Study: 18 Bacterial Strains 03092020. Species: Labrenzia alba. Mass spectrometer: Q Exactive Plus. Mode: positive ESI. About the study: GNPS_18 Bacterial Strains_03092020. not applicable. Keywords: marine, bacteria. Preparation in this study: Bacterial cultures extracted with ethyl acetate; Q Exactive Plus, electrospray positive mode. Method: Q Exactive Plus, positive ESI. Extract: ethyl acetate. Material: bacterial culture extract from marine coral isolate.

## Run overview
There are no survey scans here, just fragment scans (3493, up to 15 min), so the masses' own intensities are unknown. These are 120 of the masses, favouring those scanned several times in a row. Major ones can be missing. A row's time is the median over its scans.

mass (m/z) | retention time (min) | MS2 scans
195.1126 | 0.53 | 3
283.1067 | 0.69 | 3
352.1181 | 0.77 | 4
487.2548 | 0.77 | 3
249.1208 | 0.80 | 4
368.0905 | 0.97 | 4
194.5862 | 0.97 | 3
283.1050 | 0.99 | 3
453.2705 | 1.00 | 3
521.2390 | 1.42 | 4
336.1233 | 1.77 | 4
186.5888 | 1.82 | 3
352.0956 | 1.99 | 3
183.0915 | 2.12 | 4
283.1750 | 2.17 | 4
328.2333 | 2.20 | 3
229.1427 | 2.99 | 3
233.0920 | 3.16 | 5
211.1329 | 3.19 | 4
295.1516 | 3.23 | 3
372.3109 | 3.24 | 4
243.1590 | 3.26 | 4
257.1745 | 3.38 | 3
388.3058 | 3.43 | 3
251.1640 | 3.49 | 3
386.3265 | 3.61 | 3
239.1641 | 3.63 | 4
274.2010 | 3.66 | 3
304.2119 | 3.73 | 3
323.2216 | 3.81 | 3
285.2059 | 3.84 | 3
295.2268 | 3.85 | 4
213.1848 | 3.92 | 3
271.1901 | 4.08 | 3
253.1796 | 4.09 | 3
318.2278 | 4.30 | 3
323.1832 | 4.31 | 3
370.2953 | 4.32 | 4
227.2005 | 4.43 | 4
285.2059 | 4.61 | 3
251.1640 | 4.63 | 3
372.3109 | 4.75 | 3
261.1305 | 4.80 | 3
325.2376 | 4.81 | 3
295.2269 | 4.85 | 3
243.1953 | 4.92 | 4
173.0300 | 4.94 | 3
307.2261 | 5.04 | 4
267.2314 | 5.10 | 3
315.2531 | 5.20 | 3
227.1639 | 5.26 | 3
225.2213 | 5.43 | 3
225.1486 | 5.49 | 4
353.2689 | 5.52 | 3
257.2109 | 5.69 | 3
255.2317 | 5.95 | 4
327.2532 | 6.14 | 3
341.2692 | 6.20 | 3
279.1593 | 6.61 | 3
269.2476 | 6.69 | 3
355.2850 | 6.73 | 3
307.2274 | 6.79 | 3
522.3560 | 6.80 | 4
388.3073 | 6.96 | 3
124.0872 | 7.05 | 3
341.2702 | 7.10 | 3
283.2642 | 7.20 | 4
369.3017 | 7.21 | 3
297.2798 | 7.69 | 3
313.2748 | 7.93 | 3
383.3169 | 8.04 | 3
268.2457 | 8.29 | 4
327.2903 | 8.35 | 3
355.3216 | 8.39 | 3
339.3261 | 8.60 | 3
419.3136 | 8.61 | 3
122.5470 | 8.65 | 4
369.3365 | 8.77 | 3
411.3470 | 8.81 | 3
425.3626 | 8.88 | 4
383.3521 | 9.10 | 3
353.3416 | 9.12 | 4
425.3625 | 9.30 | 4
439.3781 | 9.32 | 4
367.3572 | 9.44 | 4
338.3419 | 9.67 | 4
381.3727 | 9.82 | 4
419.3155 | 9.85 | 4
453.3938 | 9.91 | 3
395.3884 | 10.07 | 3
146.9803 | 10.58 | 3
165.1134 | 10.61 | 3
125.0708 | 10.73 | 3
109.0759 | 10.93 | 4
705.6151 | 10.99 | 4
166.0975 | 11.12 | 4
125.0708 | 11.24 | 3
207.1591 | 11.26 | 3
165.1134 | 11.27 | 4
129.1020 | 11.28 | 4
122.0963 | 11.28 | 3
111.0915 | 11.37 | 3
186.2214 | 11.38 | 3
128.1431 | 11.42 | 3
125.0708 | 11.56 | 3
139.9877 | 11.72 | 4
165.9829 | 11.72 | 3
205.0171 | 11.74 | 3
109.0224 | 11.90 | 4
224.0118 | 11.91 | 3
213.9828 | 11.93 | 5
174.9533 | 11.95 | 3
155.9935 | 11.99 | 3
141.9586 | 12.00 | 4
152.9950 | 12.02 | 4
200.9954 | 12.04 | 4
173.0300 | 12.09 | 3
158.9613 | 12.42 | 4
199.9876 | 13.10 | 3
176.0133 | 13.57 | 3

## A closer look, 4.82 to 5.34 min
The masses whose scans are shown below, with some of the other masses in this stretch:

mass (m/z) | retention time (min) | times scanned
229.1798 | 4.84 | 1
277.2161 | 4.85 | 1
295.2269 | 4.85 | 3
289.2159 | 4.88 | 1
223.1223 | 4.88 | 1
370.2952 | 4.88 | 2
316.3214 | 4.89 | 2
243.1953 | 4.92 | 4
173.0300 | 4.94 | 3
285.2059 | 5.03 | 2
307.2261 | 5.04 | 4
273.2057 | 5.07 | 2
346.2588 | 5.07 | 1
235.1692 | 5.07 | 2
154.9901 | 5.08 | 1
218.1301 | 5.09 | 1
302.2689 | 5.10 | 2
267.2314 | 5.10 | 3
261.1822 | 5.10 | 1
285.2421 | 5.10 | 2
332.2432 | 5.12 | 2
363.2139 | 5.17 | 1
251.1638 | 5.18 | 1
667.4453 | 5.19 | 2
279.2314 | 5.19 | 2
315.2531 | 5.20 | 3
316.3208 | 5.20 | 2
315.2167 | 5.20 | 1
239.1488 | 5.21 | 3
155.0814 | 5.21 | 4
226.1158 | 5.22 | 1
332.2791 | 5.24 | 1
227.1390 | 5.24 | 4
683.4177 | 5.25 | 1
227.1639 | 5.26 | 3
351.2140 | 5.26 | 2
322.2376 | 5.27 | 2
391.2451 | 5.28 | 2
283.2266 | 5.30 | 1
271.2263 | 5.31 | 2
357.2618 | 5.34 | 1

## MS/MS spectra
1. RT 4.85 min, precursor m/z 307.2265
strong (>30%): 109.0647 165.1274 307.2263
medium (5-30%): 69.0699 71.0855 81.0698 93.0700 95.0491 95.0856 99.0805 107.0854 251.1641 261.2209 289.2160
Ion formula C19H31O3+; adduct and structure open.
Annotated peaks: 307.2263 precursor | 289.2160 C19H29O2+ loss of H2O | 261.2209 C18H29O+ loss of CH2O2 | 251.1641 C15H23O3+ loss of C4H8 | 165.1274 C11H17O+ | 109.0647 C7H9O+ | 107.0854 C8H11+ | 99.0805 C6H11O+ | 95.0856 C7H11+ | 95.0491 C6H7O+ | 93.0700 C7H9+ | 81.0698 C6H9+ | 71.0855 C5H11+ | 69.0699 C5H9+

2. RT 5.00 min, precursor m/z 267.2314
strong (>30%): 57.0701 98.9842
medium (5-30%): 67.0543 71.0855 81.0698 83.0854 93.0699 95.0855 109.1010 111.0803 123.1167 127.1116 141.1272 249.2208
C17H31O2+; most likely C17H30O2 as [M+H]+. No structure assigned.
Annotated peaks: 249.2208 C17H29O+ loss of H2O | 141.1272 C9H17O+ | 127.1116 C8H15O+ | 123.1167 C9H15+ | 111.0803 C7H11O+ | 109.1010 C8H13+ | 95.0855 C7H11+ | 93.0699 C7H9+ | 83.0854 C6H11+ | 81.0698 C6H9+ | 71.0855 C5H11+ | 67.0543 C5H7+ | 57.0701 C4H9+

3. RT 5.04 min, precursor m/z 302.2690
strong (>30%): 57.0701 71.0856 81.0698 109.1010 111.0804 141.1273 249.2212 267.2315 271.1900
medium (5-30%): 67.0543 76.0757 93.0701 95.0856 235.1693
Ion formula C17H36NO3+; adduct and structure open.
Annotated peaks: 267.2315 C17H31O2+ loss of H2O + NH3 | 249.2212 C17H29O+ loss of 2 H2O + NH3 | 141.1273 C9H17O+ | 111.0804 C7H11O+ | 109.1010 C8H13+ | 95.0856 C7H11+ | 93.0701 C7H9+ | 81.0698 C6H9+ | 71.0856 C5H11+ | 67.0543 C5H7+ | 57.0701 C4H9+

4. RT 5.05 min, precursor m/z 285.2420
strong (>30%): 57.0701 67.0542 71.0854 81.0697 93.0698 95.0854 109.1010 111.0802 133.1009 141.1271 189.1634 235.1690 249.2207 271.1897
Ion formula C17H33O3+; adduct and structure open. This ion alone may not settle the call.
Annotated peaks: 249.2207 C17H29O+ loss of 2 H2O | 189.1634 C14H21+ | 141.1271 C9H17O+ | 133.1009 C10H13+ | 111.0802 C7H11O+ | 109.1010 C8H13+ | 95.0854 C7H11+ | 93.0698 C7H9+ | 81.0697 C6H9+ | 71.0854 C5H11+ | 67.0542 C5H7+ | 57.0701 C4H9+

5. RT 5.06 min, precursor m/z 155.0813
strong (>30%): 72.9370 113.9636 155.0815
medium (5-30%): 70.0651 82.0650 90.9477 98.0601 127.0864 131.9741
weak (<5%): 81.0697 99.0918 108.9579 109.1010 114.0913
Ion formula C7H11N2O2+; adduct and structure open.

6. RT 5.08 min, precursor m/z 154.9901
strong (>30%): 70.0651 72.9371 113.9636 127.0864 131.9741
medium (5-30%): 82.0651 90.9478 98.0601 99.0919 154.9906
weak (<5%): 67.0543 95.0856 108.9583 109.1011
Probably not a sample metabolite as such: iron adduct ion, FeC4H7N2O+.

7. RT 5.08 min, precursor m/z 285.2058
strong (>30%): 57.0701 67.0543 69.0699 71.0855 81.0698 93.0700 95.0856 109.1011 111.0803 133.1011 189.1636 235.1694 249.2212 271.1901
C16H29O4+; most likely C16H28O4 as [M+H]+. No structure assigned.
Annotated peaks: 271.1901 C15H27O4+ loss of CH2 | 235.1694 C15H23O2+ | 189.1636 C14H21+ | 133.1011 C10H13+ | 111.0803 C7H11O+ | 109.1011 C8H13+ | 95.0856 C7H11+ | 93.0700 C7H9+ | 81.0698 C6H9+ | 71.0855 C5H11+ | 69.0699 C5H9+ | 67.0543 C5H7+ | 57.0701 C4H9+

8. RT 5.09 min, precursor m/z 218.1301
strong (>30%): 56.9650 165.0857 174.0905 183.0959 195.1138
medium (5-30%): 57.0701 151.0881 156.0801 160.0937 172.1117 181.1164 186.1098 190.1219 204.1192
Small ions: 172.1117 C12H14N+, 57.0701 C4H9+.

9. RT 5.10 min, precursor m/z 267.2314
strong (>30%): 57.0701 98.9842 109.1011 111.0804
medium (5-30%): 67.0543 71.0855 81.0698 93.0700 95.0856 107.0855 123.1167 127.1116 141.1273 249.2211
Ion formula C17H31O2+; adduct and structure open.
Annotated peaks: 249.2211 C17H29O+ loss of H2O | 141.1273 C9H17O+ | 127.1116 C8H15O+ | 123.1167 C9H15+ | 111.0804 C7H11O+ | 109.1011 C8H13+ | 107.0855 C8H11+ | 95.0856 C7H11+ | 93.0700 C7H9+ | 81.0698 C6H9+ | 71.0855 C5H11+ | 67.0543 C5H7+ | 57.0701 C4H9+

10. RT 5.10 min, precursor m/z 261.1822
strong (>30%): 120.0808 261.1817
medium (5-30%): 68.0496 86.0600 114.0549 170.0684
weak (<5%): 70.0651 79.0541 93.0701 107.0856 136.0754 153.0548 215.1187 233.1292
Small ions: 114.0549 C5H8NO2+, 86.0600 C4H8NO+, 68.0496 C4H6N+.

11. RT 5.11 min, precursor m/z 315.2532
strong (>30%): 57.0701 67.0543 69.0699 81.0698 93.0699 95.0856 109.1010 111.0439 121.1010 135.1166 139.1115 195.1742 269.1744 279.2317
[M+H]+ of C18H34O4; probably Octadecanedioic acid, O=C(O)CCCCCCCCCCCCCCCCC(=O)O or a near isomer.
Annotated peaks: 279.2317 C18H31O2+ loss of 2 H2O | 195.1742 C13H23O+ | 139.1115 C9H15O+ | 135.1166 C10H15+ | 111.0439 C6H7O2+ | 109.1010 C8H13+ | 95.0856 C7H11+ | 93.0699 C7H9+ | 81.0698 C6H9+ | 69.0699 C5H9+ | 67.0543 C5H7+ | 57.0701 C4H9+
Possible structures for C18H34O4 [M+H]+ (probability): Octadecanedioic acid, O=C(O)CCCCCCCCCCCCCCCCC(=O)O, p=28% | something else, p=72%

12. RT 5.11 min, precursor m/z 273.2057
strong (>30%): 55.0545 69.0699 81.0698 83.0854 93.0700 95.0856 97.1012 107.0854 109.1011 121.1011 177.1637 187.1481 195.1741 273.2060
Tentatively 14-methoxy-14-oxotetradecanoic acid, COC(=O)CCCCCCCCCCCCC(=O)O or a related isomer (C15H28O4, [M+H]+). Class: Fatty Acyls.
Annotated peaks: 273.2060 precursor | 195.1741 C13H23O+ loss of C2H6O3 | 187.1481 C14H19+ | 177.1637 C13H21+ | 109.1011 C8H13+ | 107.0854 C8H11+ | 97.1012 C7H13+ | 95.0856 C7H11+ | 93.0700 C7H9+ | 83.0854 C6H11+ | 81.0698 C6H9+ | 69.0699 C5H9+ | 55.0545 C4H7+
Possible structures for C15H28O4 [M+H]+ (probability): 14-methoxy-14-oxotetradecanoic acid, COC(=O)CCCCCCCCCCCCC(=O)O, p=35% | Pentadecanedioic acid, O=C(O)CCCCCCCCCCCCCC(=O)O, p=6% | something else, p=59%

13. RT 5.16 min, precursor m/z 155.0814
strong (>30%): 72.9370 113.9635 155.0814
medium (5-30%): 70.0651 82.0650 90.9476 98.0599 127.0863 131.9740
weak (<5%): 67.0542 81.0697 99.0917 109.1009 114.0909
Ion formula C7H11N2O2+; adduct and structure open.

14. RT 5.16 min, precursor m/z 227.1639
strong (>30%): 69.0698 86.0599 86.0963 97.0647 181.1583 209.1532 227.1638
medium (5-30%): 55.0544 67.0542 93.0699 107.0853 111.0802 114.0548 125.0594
Losses from the precursor: H2O to 209.1532, CH2O2 to 181.1583. Small ions: 107.0853 C8H11+, 97.0647 C6H9O+, 93.0699 C7H9+, 69.0698 C5H9+, 67.0542 C5H7+, 55.0544 C4H7+.

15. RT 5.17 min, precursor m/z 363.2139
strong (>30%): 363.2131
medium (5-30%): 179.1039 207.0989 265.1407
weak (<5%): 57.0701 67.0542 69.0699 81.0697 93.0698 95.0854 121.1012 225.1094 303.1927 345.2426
Best ion formula, uncertain: C19H32NaO5+.
Annotated peaks: 363.2131 precursor | 303.1927 C17H28NaO3+ loss of C2H4O2 | 265.1407 C13H22NaO4+ loss of C6H10O | 225.1094 C10H18NaO4+ | 207.0989 C10H16NaO3+ | 179.1039 C9H16NaO2+ | 95.0854 C7H11+ | 93.0698 C7H9+ | 81.0697 C6H9+ | 69.0699 C5H9+ | 67.0542 C5H7+ | 57.0701 C4H9+

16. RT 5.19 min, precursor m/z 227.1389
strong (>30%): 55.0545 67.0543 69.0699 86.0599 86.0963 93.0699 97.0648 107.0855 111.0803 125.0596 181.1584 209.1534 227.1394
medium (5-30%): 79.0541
C11H19N2O3+; most likely C11H18N2O3 as [M+H]+. No structure assigned.
Annotated peaks: 227.1394 precursor | 125.0596 C7H9O2+ | 111.0803 C7H11O+ | 107.0855 C8H11+ | 97.0648 C6H9O+ | 93.0699 C7H9+ | 86.0963 C5H12N+ | 86.0599 C4H8NO+ | 79.0541 C6H7+ | 69.0699 C5H9+ | 67.0543 C5H7+ | 55.0545 C4H7+

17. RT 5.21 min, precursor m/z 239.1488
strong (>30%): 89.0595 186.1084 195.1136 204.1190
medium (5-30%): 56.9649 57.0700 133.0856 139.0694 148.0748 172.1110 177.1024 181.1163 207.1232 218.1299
Best ion formula, uncertain: C10H23O6+. Some main peaks are unassigned, so the spectrum may be mixed.

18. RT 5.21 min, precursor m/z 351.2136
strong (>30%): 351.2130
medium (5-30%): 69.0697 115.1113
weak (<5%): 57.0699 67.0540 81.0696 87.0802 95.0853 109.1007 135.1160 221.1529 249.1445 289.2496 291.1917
Best ion formula, uncertain: C18H32NaO5+. This spectrum alone may not be enough to confirm it.
Annotated peaks: 351.2130 precursor | 291.1917 C16H28NaO3+ loss of C2H4O2 | 221.1529 C14H21O2+ | 135.1160 C10H15+ | 115.1113 C7H15O+ | 109.1007 C8H13+ | 95.0853 C7H11+ | 87.0802 C5H11O+ | 81.0696 C6H9+ | 69.0697 C5H9+ | 67.0540 C5H7+ | 57.0699 C4H9+

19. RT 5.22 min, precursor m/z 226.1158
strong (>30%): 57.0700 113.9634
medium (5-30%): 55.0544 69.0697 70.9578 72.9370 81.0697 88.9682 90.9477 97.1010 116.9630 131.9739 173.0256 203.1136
Small ions: 69.0697 C5H9+, 57.0700 C4H9+, 55.0544 C4H7+.

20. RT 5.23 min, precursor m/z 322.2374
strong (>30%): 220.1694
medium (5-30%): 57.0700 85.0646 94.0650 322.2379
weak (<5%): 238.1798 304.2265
Ion formula C19H32NO3+; adduct and structure open.
Annotated peaks: 322.2379 precursor | 238.1798 C14H24NO2+ loss of C5H8O | 220.1694 C14H22NO+ | 94.0650 C6H8N+ | 85.0646 C5H9O+ | 57.0700 C4H9+

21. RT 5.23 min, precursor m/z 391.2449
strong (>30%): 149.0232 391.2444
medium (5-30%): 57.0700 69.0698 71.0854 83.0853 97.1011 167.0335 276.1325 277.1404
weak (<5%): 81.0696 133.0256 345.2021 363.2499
Best ion formula, uncertain: C21H36NaO5+.
Annotated peaks: 391.2444 precursor | 363.2499 C20H36NaO4+ loss of CO | 345.2021 C19H30NaO4+ loss of C2H6O | 277.1404 C14H22NaO4+ | 276.1325 C14H21NaO4+• | 167.0335 C8H7O4+ | 149.0232 C8H5O3+ | 133.0256 C6H6NaO2+ | 97.1011 C7H13+ | 83.0853 C6H11+ | 81.0696 C6H9+ | 71.0854 C5H11+ | 69.0698 C5H9+ | 57.0700 C4H9+

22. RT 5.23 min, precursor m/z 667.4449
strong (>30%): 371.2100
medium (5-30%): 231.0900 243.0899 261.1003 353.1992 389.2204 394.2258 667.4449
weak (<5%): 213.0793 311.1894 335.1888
Ranked ion formulas (unconfirmed): C36H64N2O7P+, score 0.16.

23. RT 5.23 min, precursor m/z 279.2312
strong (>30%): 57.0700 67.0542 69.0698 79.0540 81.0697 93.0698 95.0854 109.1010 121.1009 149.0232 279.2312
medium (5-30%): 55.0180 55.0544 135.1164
Ion formula C18H31O2+; adduct and structure open. Class: Fatty Acyls.
Annotated peaks: 279.2312 precursor | 135.1164 C10H15+ | 109.1010 C8H13+ | 95.0854 C7H11+ | 93.0698 C7H9+ | 81.0697 C6H9+ | 79.0540 C6H7+ | 69.0698 C5H9+ | 67.0542 C5H7+ | 57.0700 C4H9+ | 55.0544 C4H7+ | 55.0180 C3H3O+

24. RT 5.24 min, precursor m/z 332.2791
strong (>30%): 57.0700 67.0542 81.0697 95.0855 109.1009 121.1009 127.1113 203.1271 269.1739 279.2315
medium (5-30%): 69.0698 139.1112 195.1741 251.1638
Comes out with scan 11, and together they fit one molecule, C18H34O4, as [M+H]+ there and [M+NH4]+ here. The ion is then C18H38NO4+.
Annotated peaks: 279.2315 C18H31O2+ loss of 2 H2O + NH3 | 203.1271 C10H19O4+ | 139.1112 C9H15O+ | 127.1113 C8H15O+ | 109.1009 C8H13+ | 95.0855 C7H11+ | 81.0697 C6H9+ | 69.0698 C5H9+ | 67.0542 C5H7+ | 57.0700 C4H9+

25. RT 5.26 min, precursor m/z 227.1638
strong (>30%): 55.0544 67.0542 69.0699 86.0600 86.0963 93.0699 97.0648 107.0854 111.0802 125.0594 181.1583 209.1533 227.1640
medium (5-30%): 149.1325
Losses from the precursor: H2O to 209.1533, CH2O2 to 181.1583. Small ions: 149.1325 C11H17+, 107.0854 C8H11+, 97.0648 C6H9O+, 93.0699 C7H9+, 69.0699 C5H9+, 67.0542 C5H7+, 55.0544 C4H7+.

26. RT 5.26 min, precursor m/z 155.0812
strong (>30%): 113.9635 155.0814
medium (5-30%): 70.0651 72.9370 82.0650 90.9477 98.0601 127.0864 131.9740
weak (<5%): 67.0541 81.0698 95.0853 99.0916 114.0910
Ion formula C7H11N2O2+; adduct and structure open.

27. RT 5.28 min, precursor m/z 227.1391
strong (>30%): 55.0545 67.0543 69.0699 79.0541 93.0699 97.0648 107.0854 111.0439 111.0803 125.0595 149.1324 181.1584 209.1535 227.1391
C11H19N2O3+; most likely C11H18N2O3 as [M+H]+. No structure assigned.
Annotated peaks: 227.1391 precursor | 125.0595 C7H9O2+ | 111.0803 C7H11O+ | 111.0439 C6H7O2+ | 107.0854 C8H11+ | 97.0648 C6H9O+ | 93.0699 C7H9+ | 79.0541 C6H7+ | 69.0699 C5H9+ | 67.0543 C5H7+ | 55.0545 C4H7+

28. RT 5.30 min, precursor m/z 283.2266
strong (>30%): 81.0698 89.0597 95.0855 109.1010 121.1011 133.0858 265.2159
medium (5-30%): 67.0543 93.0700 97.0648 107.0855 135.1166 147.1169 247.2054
Level 3: related to the [M+H-H2O]+ ion of 8-hydroxy-8-(3-octyloxiran-2-yl)octanoic acid, CCCCCCCCC1OC1C(O)CCCCCCC(=O)O, with -CH2 (-14.0157 Da). Ion formula C17H31O3+. The scaffold is a hypothesis.
Annotated peaks: 265.2159 C17H29O2+ loss of H2O | 247.2054 C17H27O+ loss of 2 H2O | 147.1169 C11H15+ | 135.1166 C10H15+ | 109.1010 C8H13+ | 107.0855 C8H11+ | 97.0648 C6H9O+ | 95.0855 C7H11+ | 93.0700 C7H9+ | 81.0698 C6H9+ | 67.0543 C5H7+

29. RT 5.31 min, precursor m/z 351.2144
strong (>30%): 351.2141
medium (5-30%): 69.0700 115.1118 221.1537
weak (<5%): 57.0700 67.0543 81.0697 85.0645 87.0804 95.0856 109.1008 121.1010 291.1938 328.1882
Ion formula C18H32NaO5+; adduct and structure open. This ion alone may not settle the call.
Annotated peaks: 351.2141 precursor | 291.1938 C16H28NaO3+ loss of C2H4O2 | 221.1537 C14H21O2+ | 115.1118 C7H15O+ | 109.1008 C8H13+ | 95.0856 C7H11+ | 87.0804 C5H11O+ | 85.0645 C5H9O+ | 81.0697 C6H9+ | 69.0700 C5H9+ | 67.0543 C5H7+ | 57.0700 C4H9+

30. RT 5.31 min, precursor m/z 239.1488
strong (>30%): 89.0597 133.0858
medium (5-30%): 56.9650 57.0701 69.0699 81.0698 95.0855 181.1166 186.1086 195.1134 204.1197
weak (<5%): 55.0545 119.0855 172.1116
C10H23O6+; most likely C10H22O6 as [M+H]+. No structure assigned.
Annotated peaks: 133.0858 C6H13O3+ | 119.0855 C9H11+ | 95.0855 C7H11+ | 89.0597 C4H9O2+ | 81.0698 C6H9+ | 69.0699 C5H9+ | 57.0701 C4H9+ | 55.0545 C4H7+
Possible structures for C10H22O6 [M+H]+ (probability): pentaethylene glycol, OCCOCCOCCOCCOCCO, p=45% | OCCOCC(COCCO)COCCO, p=4% | 4-[2-[2-(2-hydroxyethoxy)ethoxy]ethoxy]butane-1,3-diol, OCCOCCOCCOCC(O)CCO, p=3% | something else, p=48%

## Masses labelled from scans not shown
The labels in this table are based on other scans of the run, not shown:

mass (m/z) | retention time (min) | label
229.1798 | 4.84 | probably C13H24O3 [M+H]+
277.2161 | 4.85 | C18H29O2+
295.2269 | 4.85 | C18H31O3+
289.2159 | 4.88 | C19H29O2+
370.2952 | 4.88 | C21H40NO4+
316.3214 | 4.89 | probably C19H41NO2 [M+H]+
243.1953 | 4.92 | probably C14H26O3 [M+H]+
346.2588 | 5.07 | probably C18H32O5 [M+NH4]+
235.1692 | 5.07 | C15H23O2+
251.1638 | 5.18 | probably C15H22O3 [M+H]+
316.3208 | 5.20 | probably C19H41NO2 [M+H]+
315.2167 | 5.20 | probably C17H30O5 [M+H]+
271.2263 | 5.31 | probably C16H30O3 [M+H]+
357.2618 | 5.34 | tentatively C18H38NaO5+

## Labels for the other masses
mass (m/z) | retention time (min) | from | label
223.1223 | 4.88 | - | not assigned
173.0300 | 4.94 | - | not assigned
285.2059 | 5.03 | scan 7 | probably C16H28O4 [M+H]+
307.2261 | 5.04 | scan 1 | C19H31O3+
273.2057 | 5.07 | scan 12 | tentatively 14-methoxy-14-oxotetradecanoic acid or an isomer, C15H28O4 [M+H]+
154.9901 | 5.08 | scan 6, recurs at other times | probably an iron adduct ion (perhaps background, or a peak's tail)
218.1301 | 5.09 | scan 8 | not assigned
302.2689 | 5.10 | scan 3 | C17H36NO3+
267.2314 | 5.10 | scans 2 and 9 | probably C17H30O2 [M+H]+
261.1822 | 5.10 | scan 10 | not assigned
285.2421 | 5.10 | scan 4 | probably C17H33O3+
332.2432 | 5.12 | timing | probably [M+NH4]+ of the molecule that gives 315.2167 (C17H30O5)
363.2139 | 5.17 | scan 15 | tentatively C19H32NaO5+
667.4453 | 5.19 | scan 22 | not assigned
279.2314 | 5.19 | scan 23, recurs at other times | C18H31O2+ (perhaps background, or a peak's tail)
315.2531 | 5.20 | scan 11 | likely Octadecanedioic acid or an isomer, C18H34O4 [M+H]+
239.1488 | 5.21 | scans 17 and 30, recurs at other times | probably C10H22O6 [M+H]+ (perhaps background, or a peak's tail)
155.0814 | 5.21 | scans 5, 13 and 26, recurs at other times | probably C7H11N2O2+ (perhaps background, or a peak's tail)
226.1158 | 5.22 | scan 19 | not assigned
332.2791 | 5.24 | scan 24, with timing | probably [M+NH4]+ of the molecule that gives 315.2531 (likely Octadecanedioic acid or an isomer)
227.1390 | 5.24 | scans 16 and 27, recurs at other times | probably C11H18N2O3 [M+H]+ (perhaps background, or a peak's tail)
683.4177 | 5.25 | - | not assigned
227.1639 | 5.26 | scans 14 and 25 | not assigned
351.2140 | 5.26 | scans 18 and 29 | tentatively C18H32NaO5+
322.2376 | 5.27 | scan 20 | C19H32NO3+
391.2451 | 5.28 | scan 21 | tentatively C21H36NaO5+
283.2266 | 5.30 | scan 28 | C17H31O3+

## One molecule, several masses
- At 5.20 min, 2 masses probably come from one molecule, likely Octadecanedioic acid or an isomer (C18H34O4): 315.2531 [M+H]+ and 332.2791 [M+NH4]+.
- At 5.20 min, 2 masses probably come from one molecule, C17H30O5: 315.2167 [M+H]+ and 332.2432 [M+NH4]+.